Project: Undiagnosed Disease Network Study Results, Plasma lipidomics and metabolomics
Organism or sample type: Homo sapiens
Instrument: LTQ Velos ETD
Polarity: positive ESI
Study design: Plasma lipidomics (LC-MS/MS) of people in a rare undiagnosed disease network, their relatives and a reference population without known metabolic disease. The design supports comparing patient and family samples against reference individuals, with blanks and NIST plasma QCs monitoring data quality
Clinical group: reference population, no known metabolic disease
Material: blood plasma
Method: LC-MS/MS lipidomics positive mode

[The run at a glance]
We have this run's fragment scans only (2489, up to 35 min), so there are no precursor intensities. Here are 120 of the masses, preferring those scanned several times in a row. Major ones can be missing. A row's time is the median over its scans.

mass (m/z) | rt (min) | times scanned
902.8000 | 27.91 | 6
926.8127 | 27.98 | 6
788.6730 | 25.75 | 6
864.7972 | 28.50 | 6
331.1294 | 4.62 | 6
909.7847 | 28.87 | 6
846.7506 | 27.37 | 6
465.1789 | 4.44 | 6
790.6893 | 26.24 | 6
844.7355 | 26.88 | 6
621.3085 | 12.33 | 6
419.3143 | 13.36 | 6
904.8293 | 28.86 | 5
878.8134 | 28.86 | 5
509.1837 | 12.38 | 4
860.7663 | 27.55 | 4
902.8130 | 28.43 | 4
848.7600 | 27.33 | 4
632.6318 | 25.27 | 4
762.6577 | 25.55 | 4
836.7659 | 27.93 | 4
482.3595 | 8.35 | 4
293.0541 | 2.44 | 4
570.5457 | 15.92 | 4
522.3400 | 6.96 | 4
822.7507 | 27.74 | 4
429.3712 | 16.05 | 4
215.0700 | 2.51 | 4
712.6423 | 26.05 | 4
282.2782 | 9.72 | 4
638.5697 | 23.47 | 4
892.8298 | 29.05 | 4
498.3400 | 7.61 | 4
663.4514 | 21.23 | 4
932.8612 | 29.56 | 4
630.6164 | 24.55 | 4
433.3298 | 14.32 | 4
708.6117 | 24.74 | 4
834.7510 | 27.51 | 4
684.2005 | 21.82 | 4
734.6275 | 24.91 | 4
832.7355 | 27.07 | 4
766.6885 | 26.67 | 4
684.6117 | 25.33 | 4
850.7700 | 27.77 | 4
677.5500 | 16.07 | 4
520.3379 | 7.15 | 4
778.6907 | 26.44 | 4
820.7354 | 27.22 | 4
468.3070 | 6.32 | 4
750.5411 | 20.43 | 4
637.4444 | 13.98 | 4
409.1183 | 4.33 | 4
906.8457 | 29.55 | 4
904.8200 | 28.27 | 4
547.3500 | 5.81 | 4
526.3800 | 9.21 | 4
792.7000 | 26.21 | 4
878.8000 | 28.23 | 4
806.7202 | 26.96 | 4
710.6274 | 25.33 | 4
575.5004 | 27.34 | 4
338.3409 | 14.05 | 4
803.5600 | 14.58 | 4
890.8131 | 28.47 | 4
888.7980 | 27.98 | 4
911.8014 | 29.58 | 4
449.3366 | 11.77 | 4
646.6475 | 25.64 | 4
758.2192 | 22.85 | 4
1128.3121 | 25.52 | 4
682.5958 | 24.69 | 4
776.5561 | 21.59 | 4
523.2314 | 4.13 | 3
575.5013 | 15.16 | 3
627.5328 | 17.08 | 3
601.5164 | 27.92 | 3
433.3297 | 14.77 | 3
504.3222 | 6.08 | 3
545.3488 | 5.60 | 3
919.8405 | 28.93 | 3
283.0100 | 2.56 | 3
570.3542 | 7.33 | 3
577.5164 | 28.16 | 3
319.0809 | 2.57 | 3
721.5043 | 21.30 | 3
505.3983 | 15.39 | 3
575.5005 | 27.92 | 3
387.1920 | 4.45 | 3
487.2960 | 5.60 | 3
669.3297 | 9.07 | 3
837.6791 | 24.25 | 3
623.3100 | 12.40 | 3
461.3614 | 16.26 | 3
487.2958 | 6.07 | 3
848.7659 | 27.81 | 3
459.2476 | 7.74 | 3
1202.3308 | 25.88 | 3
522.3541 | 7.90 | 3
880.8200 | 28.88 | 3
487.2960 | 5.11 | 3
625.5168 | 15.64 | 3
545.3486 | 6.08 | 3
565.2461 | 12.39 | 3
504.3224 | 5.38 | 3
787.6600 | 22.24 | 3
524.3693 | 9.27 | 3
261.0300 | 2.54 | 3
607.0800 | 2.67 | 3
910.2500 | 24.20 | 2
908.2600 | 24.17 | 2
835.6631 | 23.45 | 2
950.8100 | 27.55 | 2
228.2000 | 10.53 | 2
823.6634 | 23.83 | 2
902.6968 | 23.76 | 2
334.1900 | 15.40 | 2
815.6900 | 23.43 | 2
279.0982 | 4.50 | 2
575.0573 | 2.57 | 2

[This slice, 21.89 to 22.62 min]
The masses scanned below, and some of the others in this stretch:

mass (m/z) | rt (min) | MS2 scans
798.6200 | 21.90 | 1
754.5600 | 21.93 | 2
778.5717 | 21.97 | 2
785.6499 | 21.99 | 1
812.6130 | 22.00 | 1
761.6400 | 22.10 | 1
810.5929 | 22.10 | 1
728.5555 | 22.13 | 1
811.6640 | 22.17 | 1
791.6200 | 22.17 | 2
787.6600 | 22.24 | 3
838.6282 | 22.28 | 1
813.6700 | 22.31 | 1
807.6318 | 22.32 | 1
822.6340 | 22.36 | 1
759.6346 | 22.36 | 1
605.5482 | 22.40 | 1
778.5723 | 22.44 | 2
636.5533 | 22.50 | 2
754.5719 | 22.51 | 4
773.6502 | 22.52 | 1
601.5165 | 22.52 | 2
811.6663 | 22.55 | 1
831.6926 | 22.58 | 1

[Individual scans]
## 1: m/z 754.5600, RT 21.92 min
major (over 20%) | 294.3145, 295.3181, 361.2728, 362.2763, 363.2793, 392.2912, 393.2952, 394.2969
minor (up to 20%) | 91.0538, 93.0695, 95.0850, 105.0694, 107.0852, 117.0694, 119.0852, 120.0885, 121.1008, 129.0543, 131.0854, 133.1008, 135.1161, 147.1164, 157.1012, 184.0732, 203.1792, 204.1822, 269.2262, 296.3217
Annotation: Fragments with one fitting formula: 157.1012 C12H13+, 147.1164 C11H15+, 135.1161 C10H15+, 133.1008 C10H13+, 131.0854 C10H11+, 129.0543 C6H9O3+, 121.1008 C9H13+, 119.0852 C9H11+, 117.0694 C9H9+, 107.0852 C8H11+, 105.0694 C8H9+, 95.0850 C7H11+, 93.0695 C7H9+, 91.0538 C7H7+.

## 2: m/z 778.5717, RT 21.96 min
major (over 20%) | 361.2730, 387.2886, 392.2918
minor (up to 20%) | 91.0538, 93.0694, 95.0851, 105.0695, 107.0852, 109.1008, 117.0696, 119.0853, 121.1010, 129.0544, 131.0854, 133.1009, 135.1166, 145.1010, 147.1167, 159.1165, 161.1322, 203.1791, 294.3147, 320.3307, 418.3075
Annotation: Ion formula C45H81NO7P+; adduct and structure open. (p = 1.00).
Assigned peaks:
91.0538: C7H7+
93.0694: C7H9+
95.0851: C7H11+
105.0695: C8H9+
107.0852: C8H11+
109.1008: C8H13+
117.0696: C9H9+
119.0853: C9H11+
121.1010: C9H13+
129.0544: C6H9O3+
131.0854: C10H11+
133.1009: C10H13+
135.1166: C10H15+
145.1010: C11H13+
147.1167: C11H15+
203.1791: C15H23+
294.3147: C20H40N+
320.3307: C22H42N+
361.2730: C23H37O3+
387.2886: C25H39O3+
392.2918: C20H43NO4P+
418.3075: C22H45NO4P+

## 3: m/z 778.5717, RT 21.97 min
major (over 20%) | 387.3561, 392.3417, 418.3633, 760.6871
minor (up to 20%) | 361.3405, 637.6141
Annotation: Best ion formula, uncertain: C45H81NO7P+. This scan alone may not settle the call.

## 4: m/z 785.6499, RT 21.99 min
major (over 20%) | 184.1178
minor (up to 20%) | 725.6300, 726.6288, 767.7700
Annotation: Best ion formula, uncertain: C45H90N2O6P+. Much of the strong signal is not assigned to this ion.

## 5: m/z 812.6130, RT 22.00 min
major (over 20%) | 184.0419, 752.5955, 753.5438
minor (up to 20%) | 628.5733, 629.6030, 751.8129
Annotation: Tentatively the lipid PC 38:3 (C46H86NO8P, [M+H]+). This scan alone may not settle the call. (p = 0.65).
Assigned peaks:
752.5955: C44H83NO6P+ (C2H4O2 lost)
753.5438: C43H78O8P+ (C3H9N lost)

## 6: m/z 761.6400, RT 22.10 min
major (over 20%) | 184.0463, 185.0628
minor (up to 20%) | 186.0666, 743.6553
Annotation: Best ion formula, uncertain: C43H88N2O6P+. The selected precursor is its M+2 isotope peak.

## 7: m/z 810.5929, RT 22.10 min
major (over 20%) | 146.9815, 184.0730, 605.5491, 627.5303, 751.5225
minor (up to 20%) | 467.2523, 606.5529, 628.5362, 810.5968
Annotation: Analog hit: PC 34:1 | [M+Na]+ | delta +28.0313 | +C2H4. Ion C44H86NNaO8P+, neutral C44H86NO8P. Suggests C2H4 more (chain two carbons longer, or two methyls). The scaffold is a hypothesis.
Assigned peaks:
146.9815: C2H5NaO4P+
467.2523: C23H41NaO6P+
605.5491: C39H73O4+
627.5303: C39H72NaO4+
751.5225: C41H77NaO8P+ (C3H9N lost)
810.5968: C44H86NNaO8P+ precursor

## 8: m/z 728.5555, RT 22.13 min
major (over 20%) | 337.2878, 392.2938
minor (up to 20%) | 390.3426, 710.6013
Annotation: Best ion formula, uncertain: C41H79NO7P+. (p = 0.74).
Assigned peaks:
337.2878: C25H37+
392.2938: C27H38NO+

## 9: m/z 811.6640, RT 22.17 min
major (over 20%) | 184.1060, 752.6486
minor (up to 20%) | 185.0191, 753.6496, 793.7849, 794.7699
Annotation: Best ion formula, uncertain: C47H92N2O6P+. This scan alone may not settle the call. Much of the strong signal is not assigned to this ion.

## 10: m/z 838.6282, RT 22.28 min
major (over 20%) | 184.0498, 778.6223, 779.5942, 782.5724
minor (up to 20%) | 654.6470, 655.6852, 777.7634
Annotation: Best ion formula, uncertain: C48H89NO8P+. This scan alone may not settle the call. (p = 0.71).
Assigned peaks:
778.6223: C47H87O6P+•
779.5942: C46H84O7P+ (C2H5NO lost)

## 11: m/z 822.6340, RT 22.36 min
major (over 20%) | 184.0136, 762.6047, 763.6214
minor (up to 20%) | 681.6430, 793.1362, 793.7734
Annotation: C48H89NO7P+; most likely C48H88NO7P as [M+H]+. No structure assigned. This scan alone may not settle the call. (p = 0.75).
Assigned peaks:
763.6214: C46H86NO5P+•

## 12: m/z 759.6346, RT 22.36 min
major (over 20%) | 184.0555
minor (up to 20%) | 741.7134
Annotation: Best ion formula, uncertain: C43H88N2O6P+. This scan alone may not settle the call. Much of the strong signal is not assigned to this ion.

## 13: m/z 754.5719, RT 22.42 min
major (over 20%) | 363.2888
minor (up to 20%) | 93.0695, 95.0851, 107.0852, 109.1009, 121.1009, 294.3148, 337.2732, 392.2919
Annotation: Ion formula C43H81NO7P+; adduct and structure open. (p = 1.00).
Assigned peaks:
95.0851: C7H11+
109.1009: C8H13+
294.3148: C20H40N+
337.2732: C21H37O3+
363.2888: C23H39O3+
392.2919: C20H43NO4P+

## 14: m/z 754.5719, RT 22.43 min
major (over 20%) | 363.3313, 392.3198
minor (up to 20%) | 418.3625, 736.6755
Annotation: Best ion formula, uncertain: C43H81NO7P+. (p = 0.84) Class: Glycerophospholipids. This scan alone may not settle the call.

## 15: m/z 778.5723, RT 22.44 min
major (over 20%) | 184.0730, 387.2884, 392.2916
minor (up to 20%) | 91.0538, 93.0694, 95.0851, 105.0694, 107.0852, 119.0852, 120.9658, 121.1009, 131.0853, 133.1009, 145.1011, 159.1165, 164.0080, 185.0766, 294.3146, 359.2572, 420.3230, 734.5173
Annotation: Ion formula C45H81NO7P+; adduct and structure open. (p = 1.00).
Assigned peaks:
91.0538: C7H7+
93.0694: C7H9+
95.0851: C7H11+
105.0694: C8H9+
107.0852: C8H11+
119.0852: C9H11+
121.1009: C9H13+
131.0853: C10H11+
133.1009: C10H13+
145.1011: C11H13+
184.0730: C5H15NO4P+
294.3146: C20H40N+
359.2572: C23H35O3+
387.2884: C25H39O3+
392.2916: C20H43NO4P+
420.3230: C22H47NO4P+

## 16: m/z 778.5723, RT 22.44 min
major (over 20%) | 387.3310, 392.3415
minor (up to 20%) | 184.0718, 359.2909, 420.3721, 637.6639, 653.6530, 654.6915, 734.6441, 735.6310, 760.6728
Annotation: Tentatively the lipid PE 40:4 (C45H82NO8P, [M+H-H2O]+). This scan alone may not settle the call. (p = 0.67)

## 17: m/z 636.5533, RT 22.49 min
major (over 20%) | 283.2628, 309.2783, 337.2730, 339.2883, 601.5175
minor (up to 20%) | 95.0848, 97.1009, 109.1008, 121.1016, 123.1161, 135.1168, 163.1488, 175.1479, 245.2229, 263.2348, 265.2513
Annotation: Fragments are those of a diacylglycerol. Mass fits DG 18:1_18:2, C39H70O5, as [M+NH4]+.
Assigned peaks:
95.0848: C7H11+
97.1009: C7H13+
109.1008: C8H13+
121.1016: C9H13+
135.1168: C10H15+
265.2513: C18H33O+
283.2628: C18H35O2+
309.2783: C20H37O2+
337.2730: C21H37O3+
339.2883: C21H39O3+
601.5175: C39H69O4+ (H2O + NH3 lost)

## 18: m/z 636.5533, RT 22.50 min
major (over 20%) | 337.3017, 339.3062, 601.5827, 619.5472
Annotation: Reads as inorganic or metal-containing ion. (p = 0.80)

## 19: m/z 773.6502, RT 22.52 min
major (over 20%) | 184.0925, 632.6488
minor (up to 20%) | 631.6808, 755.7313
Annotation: Best ion formula, uncertain: C44H90N2O6P+. This scan alone may not settle the call. Much of the strong signal is not assigned to this ion.

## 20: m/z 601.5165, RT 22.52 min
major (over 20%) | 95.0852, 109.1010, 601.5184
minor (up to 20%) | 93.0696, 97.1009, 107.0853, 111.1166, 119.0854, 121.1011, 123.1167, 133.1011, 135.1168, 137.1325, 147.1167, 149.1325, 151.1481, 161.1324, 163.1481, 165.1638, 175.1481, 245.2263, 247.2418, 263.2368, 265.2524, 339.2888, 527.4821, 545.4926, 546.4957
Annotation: Appears at about the same time as scan 17, and the two masses fit one molecule, C39H70O5, as [M+NH4]+ there and [M+H-H2O]+ here. The ion is then C39H69O4+.
Assigned peaks:
93.0696: C7H9+
95.0852: C7H11+
97.1009: C7H13+
107.0853: C8H11+
109.1010: C8H13+
111.1166: C8H15+
119.0854: C9H11+
121.1011: C9H13+
123.1167: C9H15+
133.1011: C10H13+
135.1168: C10H15+
137.1325: C10H17+
147.1167: C11H15+
149.1325: C11H17+
151.1481: C11H19+
161.1324: C12H17+
163.1481: C12H19+
165.1638: C12H21+
175.1481: C13H19+
245.2263: C18H29+
247.2418: C18H31+
263.2368: C18H31O+
265.2524: C18H33O+
339.2888: C21H39O3+
527.4821: C36H63O2+ (C3H6O2 lost)
545.4926: C36H65O3+ (C3H4O lost)
601.5184: C39H69O4+ precursor

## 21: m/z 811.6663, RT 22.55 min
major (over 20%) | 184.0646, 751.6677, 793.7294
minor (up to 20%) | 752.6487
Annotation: Likely the lipid SM 42:3;O2 (C47H91N2O6P, [M+H]+). This scan alone may not settle the call. (p = 0.74)

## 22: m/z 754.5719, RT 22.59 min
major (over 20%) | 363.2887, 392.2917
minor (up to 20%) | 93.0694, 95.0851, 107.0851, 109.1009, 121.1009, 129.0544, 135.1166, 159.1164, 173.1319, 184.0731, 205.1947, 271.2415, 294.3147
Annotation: Ion formula C43H81NO7P+; adduct and structure open. (p = 1.00).
Assigned peaks:
93.0694: C7H9+
95.0851: C7H11+
107.0851: C8H11+
109.1009: C8H13+
121.1009: C9H13+
129.0544: C6H9O3+
135.1166: C10H15+
205.1947: C15H25+
271.2415: C20H31+
294.3147: C20H40N+
363.2887: C23H39O3+
392.2917: C20H43NO4P+

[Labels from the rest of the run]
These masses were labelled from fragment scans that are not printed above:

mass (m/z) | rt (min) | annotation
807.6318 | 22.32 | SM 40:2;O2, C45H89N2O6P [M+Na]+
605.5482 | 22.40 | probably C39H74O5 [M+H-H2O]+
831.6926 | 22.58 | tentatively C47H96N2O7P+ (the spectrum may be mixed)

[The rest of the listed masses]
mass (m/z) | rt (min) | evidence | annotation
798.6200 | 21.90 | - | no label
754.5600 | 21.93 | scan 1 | no label
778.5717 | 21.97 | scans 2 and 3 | C45H81NO7P+
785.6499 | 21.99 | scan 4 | tentatively C45H90N2O6P+ (the spectrum may be mixed)
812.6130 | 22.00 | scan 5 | tentatively PC 38:3, C46H86NO8P [M+H]+
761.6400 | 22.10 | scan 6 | perhaps an isotope peak of C43H88N2O6P+
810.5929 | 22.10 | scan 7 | probably C44H86NO8P [M+Na]+
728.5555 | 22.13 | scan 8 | tentatively C41H79NO7P+
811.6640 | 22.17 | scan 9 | tentatively C47H92N2O6P+ (the spectrum may be mixed)
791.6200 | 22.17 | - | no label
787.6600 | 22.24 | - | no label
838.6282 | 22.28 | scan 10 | tentatively C48H89NO8P+
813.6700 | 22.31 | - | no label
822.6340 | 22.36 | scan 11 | probably C48H88NO7P [M+H]+
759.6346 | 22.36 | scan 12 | tentatively C43H88N2O6P+ (the spectrum may be mixed)
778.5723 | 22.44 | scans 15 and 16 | tentatively PE 40:4, C45H82NO8P [M+H-H2O]+
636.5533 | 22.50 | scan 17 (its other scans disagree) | DG 18:1_18:2, C39H70O5 [M+NH4]+
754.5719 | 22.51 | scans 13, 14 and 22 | C43H81NO7P+
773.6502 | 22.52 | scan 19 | tentatively C44H90N2O6P+ (the spectrum may be mixed)
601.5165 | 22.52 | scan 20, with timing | probably [M+H-H2O]+ of the molecule that gives 636.5533 (DG 18:1_18:2)
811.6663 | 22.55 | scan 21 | likely SM 42:3;O2, C47H91N2O6P [M+H]+

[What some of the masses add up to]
- At 22.50 min, 2 masses probably come from one molecule, DG 18:1_18:2 (C39H70O5): 636.5533 [M+NH4]+ and 601.5165 [M+H-H2O]+.